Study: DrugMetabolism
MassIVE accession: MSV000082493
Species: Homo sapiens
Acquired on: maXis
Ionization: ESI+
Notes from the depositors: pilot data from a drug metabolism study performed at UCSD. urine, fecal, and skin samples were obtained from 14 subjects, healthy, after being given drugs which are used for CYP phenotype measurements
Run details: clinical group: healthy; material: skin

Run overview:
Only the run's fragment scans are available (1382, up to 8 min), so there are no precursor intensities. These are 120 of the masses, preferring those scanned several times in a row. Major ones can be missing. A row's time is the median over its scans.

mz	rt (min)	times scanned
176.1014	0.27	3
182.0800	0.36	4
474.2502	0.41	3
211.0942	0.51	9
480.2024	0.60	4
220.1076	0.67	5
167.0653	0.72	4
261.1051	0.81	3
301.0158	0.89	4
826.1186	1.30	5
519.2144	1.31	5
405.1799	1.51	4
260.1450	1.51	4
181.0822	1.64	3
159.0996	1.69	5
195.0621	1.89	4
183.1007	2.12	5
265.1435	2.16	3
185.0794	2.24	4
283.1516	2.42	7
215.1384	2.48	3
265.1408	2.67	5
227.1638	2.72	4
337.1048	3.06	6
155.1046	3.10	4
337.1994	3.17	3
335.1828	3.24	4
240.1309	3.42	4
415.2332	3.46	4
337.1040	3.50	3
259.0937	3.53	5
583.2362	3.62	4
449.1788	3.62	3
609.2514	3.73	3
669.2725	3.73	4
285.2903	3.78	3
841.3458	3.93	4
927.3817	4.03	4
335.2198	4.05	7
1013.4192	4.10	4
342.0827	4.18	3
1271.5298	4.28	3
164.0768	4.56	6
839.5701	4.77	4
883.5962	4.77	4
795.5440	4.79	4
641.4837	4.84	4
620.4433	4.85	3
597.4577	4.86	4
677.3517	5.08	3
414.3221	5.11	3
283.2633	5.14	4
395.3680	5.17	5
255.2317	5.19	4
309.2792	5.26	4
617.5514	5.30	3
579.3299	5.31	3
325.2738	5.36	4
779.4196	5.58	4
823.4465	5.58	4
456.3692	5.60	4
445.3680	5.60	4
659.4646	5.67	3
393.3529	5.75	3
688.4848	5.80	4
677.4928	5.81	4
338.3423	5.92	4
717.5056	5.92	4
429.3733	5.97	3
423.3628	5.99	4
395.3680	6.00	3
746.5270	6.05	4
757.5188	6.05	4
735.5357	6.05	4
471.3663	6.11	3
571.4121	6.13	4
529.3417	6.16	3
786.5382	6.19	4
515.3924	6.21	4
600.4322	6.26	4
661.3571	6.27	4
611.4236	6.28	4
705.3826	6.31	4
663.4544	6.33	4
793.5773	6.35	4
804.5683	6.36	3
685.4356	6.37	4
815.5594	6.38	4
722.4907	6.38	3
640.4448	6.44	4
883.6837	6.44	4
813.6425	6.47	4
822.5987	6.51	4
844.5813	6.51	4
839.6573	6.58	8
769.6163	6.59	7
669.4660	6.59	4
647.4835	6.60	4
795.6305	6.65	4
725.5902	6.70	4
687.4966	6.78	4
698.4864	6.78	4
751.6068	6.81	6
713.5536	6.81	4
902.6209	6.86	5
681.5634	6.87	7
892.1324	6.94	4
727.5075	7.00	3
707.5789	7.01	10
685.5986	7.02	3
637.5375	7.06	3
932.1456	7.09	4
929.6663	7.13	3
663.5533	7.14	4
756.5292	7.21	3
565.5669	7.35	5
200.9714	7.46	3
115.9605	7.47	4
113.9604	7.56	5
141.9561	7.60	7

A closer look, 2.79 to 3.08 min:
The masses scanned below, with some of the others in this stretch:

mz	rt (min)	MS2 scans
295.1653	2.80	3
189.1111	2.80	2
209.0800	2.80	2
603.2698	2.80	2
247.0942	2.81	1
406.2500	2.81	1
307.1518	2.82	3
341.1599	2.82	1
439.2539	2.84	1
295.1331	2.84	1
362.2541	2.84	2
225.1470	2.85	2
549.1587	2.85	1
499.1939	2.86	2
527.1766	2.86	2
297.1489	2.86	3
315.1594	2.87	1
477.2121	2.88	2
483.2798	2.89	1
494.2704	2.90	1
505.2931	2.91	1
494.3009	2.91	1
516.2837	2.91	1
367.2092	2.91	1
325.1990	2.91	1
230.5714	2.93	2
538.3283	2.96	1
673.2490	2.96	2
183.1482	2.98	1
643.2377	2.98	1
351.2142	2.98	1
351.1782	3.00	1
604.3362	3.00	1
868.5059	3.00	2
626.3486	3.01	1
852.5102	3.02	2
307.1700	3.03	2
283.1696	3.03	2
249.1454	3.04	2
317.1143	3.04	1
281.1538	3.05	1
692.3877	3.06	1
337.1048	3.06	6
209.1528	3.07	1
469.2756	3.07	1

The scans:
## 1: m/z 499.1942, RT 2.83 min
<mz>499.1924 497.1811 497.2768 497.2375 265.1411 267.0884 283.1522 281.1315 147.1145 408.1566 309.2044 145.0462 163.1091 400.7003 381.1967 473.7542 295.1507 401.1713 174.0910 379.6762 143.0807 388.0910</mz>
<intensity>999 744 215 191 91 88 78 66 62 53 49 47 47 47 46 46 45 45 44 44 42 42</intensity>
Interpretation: The ion is C25H32NaO9+. Another ion of the same compound would help confirm this.

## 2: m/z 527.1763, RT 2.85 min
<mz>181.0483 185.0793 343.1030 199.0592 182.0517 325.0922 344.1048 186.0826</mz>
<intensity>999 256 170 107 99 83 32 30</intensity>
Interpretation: [M+H]+ of C24H30O13; a weak lead is COc1cc(C(=O)OCC2OC(Oc3cc(OC)c(OC)c(OC)c3)C(O)C(O)C2O)cc(OC)c1O or something close to it. Class: Tannins.
Possible structures for C24H30O13 [M+H]+ (probability): COc1cc(C(=O)OCC2OC(Oc3cc(OC)c(OC)c(OC)c3)C(O)C(O)C2O)cc(OC)c1O 12%; COc1cc(OC)c(OC2OC(COC(=O)c3cc(OC)c(O)c(OC)c3)C(O)C(O)C2O)c(OC)c1 (in silico) 4%; none of these 84%
Assigned peaks: m/z 181.0483 C9H9O4+; m/z 185.0793 C9H13O4+; m/z 199.0592 C9H11O5+; m/z 325.0922 C15H17O8+; m/z 343.1030 C15H19O9+ loss of C9H12O4

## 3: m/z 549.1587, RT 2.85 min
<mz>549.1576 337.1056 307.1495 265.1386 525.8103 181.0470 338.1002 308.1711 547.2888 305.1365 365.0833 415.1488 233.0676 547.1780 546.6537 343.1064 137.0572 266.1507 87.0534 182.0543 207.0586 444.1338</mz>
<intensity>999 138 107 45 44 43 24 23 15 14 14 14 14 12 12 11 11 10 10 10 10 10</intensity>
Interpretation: Comes out with scan 2, and the two masses fit one molecule, C24H30O13, as [M+H]+ there and [M+Na]+ here. So this ion is probably C24H30NaO13+.
Assigned peaks: m/z 137.0572 C6H10NaO2+; m/z 265.1386 C13H22NaO4+; m/z 549.1576 C24H30NaO13+ (precursor)

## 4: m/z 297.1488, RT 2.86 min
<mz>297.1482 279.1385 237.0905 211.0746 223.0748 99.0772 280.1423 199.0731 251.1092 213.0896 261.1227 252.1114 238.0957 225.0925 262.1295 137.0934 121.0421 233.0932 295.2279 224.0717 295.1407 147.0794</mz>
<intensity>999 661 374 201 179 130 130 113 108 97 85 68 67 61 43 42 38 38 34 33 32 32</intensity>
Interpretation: C19H21O3+; most likely C19H20O3 as [M+H]+. No structure assigned.
Assigned peaks: m/z 147.0794 C10H11O+ loss of C9H10O2; m/z 199.0731 C13H11O2+ loss of C6H10O; m/z 211.0746 C14H11O2+ loss of C5H10O; m/z 213.0896 C14H13O2+ loss of C5H8O; m/z 223.0748 C15H11O2+ loss of C4H10O; m/z 233.0932 C17H13O+; m/z 237.0905 C16H13O2+ loss of C3H8O; m/z 279.1385 C19H19O2+ loss of H2O

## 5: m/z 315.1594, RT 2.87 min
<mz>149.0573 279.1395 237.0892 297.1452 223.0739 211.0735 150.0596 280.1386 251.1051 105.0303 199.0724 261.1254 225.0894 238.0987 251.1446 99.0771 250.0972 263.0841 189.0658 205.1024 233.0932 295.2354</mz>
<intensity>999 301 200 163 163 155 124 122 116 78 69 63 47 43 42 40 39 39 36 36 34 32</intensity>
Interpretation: The ion is C19H23O4+.
Assigned peaks: m/z 149.0573 C9H9O2+ loss of C10H14O2; m/z 199.0724 C13H11O2+ loss of C6H12O2; m/z 211.0735 C14H11O2+ loss of C5H12O2; m/z 225.0894 C15H13O2+ loss of C4H10O2; m/z 237.0892 C16H13O2+; m/z 251.1051 C17H15O2+; m/z 251.1446 C18H19O+ loss of CH2O2 + H2O; m/z 261.1254 C19H17O+ loss of 3 H2O; m/z 279.1395 C19H19O2+ loss of 2 H2O; m/z 297.1452 C19H21O3+ loss of H2O

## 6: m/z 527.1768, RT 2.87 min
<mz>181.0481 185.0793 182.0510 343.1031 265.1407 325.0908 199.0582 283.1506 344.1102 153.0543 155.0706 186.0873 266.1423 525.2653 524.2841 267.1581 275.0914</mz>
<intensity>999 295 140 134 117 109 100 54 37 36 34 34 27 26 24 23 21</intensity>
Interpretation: [M+H]+ of C24H30O13; a weak lead is COc1cc(C(=O)OCC2OC(Oc3cc(OC)c(OC)c(OC)c3)C(O)C(O)C2O)cc(OC)c1O or something close to it.
Possible structures for C24H30O13 [M+H]+ (probability): COc1cc(C(=O)OCC2OC(Oc3cc(OC)c(OC)c(OC)c3)C(O)C(O)C2O)cc(OC)c1O 12%; COc1cc(OC)c(OC2OC(COC(=O)c3cc(OC)c(O)c(OC)c3)C(O)C(O)C2O)c(OC)c1 (in silico) 4%; none of these 84%
Assigned peaks: m/z 181.0481 C9H9O4+; m/z 185.0793 C9H13O4+; m/z 199.0582 C9H11O5+; m/z 265.1407 C15H21O4+; m/z 283.1506 C15H23O5+; m/z 325.0908 C15H17O8+; m/z 343.1031 C15H19O9+ loss of C9H12O4

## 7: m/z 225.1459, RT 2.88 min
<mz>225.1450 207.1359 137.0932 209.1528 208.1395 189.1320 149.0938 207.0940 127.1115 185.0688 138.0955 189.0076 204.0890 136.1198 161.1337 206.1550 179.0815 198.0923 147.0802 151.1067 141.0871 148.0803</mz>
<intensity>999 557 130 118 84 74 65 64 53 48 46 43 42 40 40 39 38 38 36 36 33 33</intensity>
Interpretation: C13H21O3+; most likely C13H20O3 as [M+H]+. No structure assigned. A better scan would help confirm this.
Assigned peaks: m/z 127.1115 C8H15O+ loss of C5H6O2; m/z 147.0802 C10H11O+; m/z 149.0938 C10H13O+ loss of C3H8O2; m/z 207.1359 C13H19O2+ loss of H2O; m/z 225.1450 C13H21O3+ (precursor)

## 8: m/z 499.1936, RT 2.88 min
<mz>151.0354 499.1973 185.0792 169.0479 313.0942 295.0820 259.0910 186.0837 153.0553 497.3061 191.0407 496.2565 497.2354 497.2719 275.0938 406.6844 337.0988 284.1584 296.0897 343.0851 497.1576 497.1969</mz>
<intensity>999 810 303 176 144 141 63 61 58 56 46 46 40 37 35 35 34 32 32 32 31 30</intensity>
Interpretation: C25H32NaO9+; most likely C25H32O9 as [M+Na]+. No structure assigned. Another ion of the same compound would help confirm this.
Assigned peaks: m/z 151.0354 C6H8NaO3+; m/z 153.0553 C8H9O3+; m/z 259.0910 C13H16NaO4+; m/z 295.0820 C14H15O7+; m/z 499.1973 C25H32NaO9+ (precursor)

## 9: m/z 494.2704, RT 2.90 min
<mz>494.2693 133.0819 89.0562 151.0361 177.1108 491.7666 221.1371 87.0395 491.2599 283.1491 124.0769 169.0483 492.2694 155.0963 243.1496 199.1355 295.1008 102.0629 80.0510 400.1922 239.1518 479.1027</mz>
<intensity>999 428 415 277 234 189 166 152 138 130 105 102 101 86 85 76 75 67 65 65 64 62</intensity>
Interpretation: Tentative composition C26H40NO8+. Another ion of the same compound would help confirm this.

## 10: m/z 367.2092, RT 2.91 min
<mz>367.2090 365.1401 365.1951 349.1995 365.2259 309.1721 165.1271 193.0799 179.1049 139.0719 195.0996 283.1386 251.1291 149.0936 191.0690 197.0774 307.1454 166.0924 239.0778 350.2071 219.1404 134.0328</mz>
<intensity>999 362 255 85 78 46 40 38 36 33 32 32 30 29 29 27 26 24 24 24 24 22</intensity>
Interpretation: Tentative composition C20H31O6+. A better scan would help confirm this.

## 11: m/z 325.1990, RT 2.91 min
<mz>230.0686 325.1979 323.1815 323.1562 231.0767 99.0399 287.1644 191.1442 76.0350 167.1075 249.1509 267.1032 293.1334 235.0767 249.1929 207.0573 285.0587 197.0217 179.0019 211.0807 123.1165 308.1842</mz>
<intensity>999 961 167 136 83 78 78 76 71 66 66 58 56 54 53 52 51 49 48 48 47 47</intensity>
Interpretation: Tentative composition C16H30NaO5+. A better scan would help confirm this.

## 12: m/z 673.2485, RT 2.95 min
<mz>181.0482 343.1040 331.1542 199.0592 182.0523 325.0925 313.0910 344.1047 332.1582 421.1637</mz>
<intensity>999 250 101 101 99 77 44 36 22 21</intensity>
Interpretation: Tentative composition C34H41O14+. Class: Tannins.
Assigned peaks: m/z 181.0482 C9H9O4+; m/z 199.0592 C9H11O5+; m/z 313.0910 C14H17O8+; m/z 325.0925 C15H17O8+; m/z 331.1542 C19H23O5+; m/z 343.1040 C15H19O9+

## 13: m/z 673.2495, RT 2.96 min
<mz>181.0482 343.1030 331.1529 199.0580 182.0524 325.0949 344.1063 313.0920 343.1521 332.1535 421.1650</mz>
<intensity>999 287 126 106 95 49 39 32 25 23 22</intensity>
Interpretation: Tentative composition C34H41O14+. Class: Tannins.
Assigned peaks: m/z 181.0482 C9H9O4+; m/z 199.0580 C9H11O5+; m/z 331.1529 C19H23O5+; m/z 343.1030 C15H19O9+

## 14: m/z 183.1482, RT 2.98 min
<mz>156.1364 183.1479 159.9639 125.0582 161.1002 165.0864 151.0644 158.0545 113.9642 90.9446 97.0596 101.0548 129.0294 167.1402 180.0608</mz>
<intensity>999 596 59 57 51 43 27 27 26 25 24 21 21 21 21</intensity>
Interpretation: C10H19N2O+; most likely C10H18N2O as [M+H]+. No structure assigned. A better scan would help confirm this.
Assigned peaks: m/z 156.1364 C9H18NO+ loss of HCN; m/z 183.1479 C10H19N2O+ (precursor)

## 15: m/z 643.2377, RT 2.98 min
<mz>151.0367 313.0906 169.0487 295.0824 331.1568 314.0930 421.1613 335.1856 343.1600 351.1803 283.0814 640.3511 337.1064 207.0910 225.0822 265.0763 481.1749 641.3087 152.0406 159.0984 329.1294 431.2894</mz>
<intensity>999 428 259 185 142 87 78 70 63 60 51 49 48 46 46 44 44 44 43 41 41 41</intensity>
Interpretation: Tentative composition C33H39O13+. Class: Tannins.
Assigned peaks: m/z 151.0367 C8H7O3+; m/z 169.0487 C8H9O4+; m/z 283.0814 C13H15O7+; m/z 295.0824 C14H15O7+; m/z 313.0906 C14H17O8+; m/z 329.1294 C26H17+; m/z 331.1568 C12H27O10+; m/z 335.1856 C19H27O5+; m/z 337.1064 C20H17O5+; m/z 343.1600 C13H27O10+; m/z 351.1803 C19H27O6+; m/z 421.1613 C25H25O6+

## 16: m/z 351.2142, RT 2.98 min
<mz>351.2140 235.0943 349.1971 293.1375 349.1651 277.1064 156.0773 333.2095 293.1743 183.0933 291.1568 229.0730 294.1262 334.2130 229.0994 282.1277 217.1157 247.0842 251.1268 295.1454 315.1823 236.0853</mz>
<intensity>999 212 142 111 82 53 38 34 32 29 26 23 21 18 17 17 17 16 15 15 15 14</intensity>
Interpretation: Tentative composition C20H31O5+. A better scan would help confirm this.
Assigned peaks: m/z 235.0943 C13H15O4+ loss of C7H16O; m/z 251.1268 C14H19O4+ loss of C6H12O; m/z 291.1568 C17H23O4+ loss of C3H8O; m/z 293.1375 C16H21O5+ loss of C4H10; m/z 293.1743 C17H25O4+ loss of C3H6O; m/z 351.2140 C20H31O5+ (precursor)

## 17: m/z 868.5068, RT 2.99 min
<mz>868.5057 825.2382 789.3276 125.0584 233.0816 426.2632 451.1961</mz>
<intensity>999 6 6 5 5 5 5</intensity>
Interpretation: Tentative composition C45H74NO15+.
Assigned peaks: m/z 125.0584 C7H9O2+; m/z 233.0816 C13H13O4+; m/z 426.2632 C26H36NO4+; m/z 868.5057 C45H74NO15+ (precursor)

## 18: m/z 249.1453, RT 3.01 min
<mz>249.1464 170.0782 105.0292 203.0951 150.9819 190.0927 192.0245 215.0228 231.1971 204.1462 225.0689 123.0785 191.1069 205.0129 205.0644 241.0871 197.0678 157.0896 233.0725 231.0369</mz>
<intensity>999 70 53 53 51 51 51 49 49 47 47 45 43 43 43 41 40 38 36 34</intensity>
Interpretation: Tentative composition C13H22NaO3+. Another ion of the same compound would help confirm this.

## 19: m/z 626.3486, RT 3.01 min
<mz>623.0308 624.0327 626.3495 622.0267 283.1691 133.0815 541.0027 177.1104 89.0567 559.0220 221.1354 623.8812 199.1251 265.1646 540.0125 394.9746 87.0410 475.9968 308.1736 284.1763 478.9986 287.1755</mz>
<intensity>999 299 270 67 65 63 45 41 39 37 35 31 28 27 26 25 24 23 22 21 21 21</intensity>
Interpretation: Tentative composition C32H52NO11+. A better scan would help confirm this. Much of the strong signal is not assigned to this ion.

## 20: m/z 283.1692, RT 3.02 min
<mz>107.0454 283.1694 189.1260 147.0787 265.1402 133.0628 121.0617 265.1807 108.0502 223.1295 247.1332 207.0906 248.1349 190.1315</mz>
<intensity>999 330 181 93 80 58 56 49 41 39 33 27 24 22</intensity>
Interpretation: Tentative composition C19H23O2+. A better scan would help confirm this. Much of the strong signal is not assigned to this ion.

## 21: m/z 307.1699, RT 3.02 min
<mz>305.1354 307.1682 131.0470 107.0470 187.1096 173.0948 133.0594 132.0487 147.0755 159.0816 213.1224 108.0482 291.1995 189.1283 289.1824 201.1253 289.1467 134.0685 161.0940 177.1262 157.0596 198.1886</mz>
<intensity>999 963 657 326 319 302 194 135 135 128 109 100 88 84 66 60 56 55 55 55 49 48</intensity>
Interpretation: The ion is C21H23O2+. A better scan would help confirm this.

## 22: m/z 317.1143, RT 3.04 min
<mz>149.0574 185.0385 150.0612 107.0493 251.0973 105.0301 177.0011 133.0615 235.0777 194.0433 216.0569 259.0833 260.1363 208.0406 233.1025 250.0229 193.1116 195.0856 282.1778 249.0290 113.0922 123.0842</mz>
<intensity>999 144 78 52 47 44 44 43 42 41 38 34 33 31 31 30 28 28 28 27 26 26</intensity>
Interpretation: C19H18NaO3+; most likely C19H18O3 as [M+Na]+. No structure assigned. Another ion of the same compound would help confirm this.
Assigned peaks: m/z 105.0301 C5H6NaO+; m/z 107.0493 C7H7O+; m/z 133.0615 C7H10NaO+ loss of C12H8O2

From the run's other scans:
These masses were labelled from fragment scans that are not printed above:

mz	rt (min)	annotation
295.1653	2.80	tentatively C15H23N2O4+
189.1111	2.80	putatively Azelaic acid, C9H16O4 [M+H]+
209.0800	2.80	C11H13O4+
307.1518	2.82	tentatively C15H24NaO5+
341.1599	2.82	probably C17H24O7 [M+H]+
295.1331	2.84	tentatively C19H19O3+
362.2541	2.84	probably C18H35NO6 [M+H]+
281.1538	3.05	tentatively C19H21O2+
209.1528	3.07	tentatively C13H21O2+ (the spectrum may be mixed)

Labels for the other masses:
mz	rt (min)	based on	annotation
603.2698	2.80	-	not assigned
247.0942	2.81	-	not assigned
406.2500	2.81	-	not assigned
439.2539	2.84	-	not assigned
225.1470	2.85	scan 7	probably C13H20O3 [M+H]+
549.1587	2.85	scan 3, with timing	probably [M+Na]+ of the molecule that gives 527.1766 (C24H30O13)
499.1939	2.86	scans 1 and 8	probably C25H32O9 [M+Na]+
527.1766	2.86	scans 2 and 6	tentatively COc1cc(C(=O)OCC2OC(Oc3cc(OC)c(OC)c(OC)c3)C(O)C(O)C2O)cc(OC)c1O or an isomer, C24H30O13 [M+H]+
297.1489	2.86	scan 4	probably C19H20O3 [M+H]+
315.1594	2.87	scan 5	C19H23O4+
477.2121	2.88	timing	probably [M+H]+ of the molecule that gives 499.1939 (C25H32O9)
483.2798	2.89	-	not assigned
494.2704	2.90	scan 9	tentatively C26H40NO8+
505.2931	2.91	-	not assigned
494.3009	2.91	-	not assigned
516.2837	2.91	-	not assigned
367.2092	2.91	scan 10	tentatively C20H31O6+
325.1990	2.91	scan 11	tentatively C16H30NaO5+
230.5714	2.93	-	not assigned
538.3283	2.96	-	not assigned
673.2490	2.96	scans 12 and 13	tentatively C34H41O14+
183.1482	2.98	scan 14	probably C10H18N2O [M+H]+
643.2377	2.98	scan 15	tentatively C33H39O13+
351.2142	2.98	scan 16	tentatively C20H31O5+
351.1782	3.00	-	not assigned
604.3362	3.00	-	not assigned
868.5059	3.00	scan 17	tentatively C45H74NO15+
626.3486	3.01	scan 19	tentatively C32H52NO11+ (the spectrum may be mixed)
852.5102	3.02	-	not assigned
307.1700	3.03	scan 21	probably C21H23O2+
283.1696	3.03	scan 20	tentatively C19H23O2+ (the spectrum may be mixed)
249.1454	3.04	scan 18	tentatively C13H22NaO3+
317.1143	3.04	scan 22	probably C19H18O3 [M+Na]+
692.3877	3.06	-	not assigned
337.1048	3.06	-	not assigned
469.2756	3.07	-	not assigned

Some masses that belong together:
- At 2.86 min, 2 masses probably come from one molecule, C25H32O9: 499.1939 [M+Na]+ and 477.2121 [M+H]+.
- At 2.86 min, 2 masses probably come from one molecule, tentatively COc1cc(C(=O)OCC2OC(Oc3cc(OC)c(OC)c(OC)c3)C(O)C(O)C2O)cc(OC)c1O or an isomer (C24H30O13): 527.1766 [M+H]+ and 549.1587 [M+Na]+.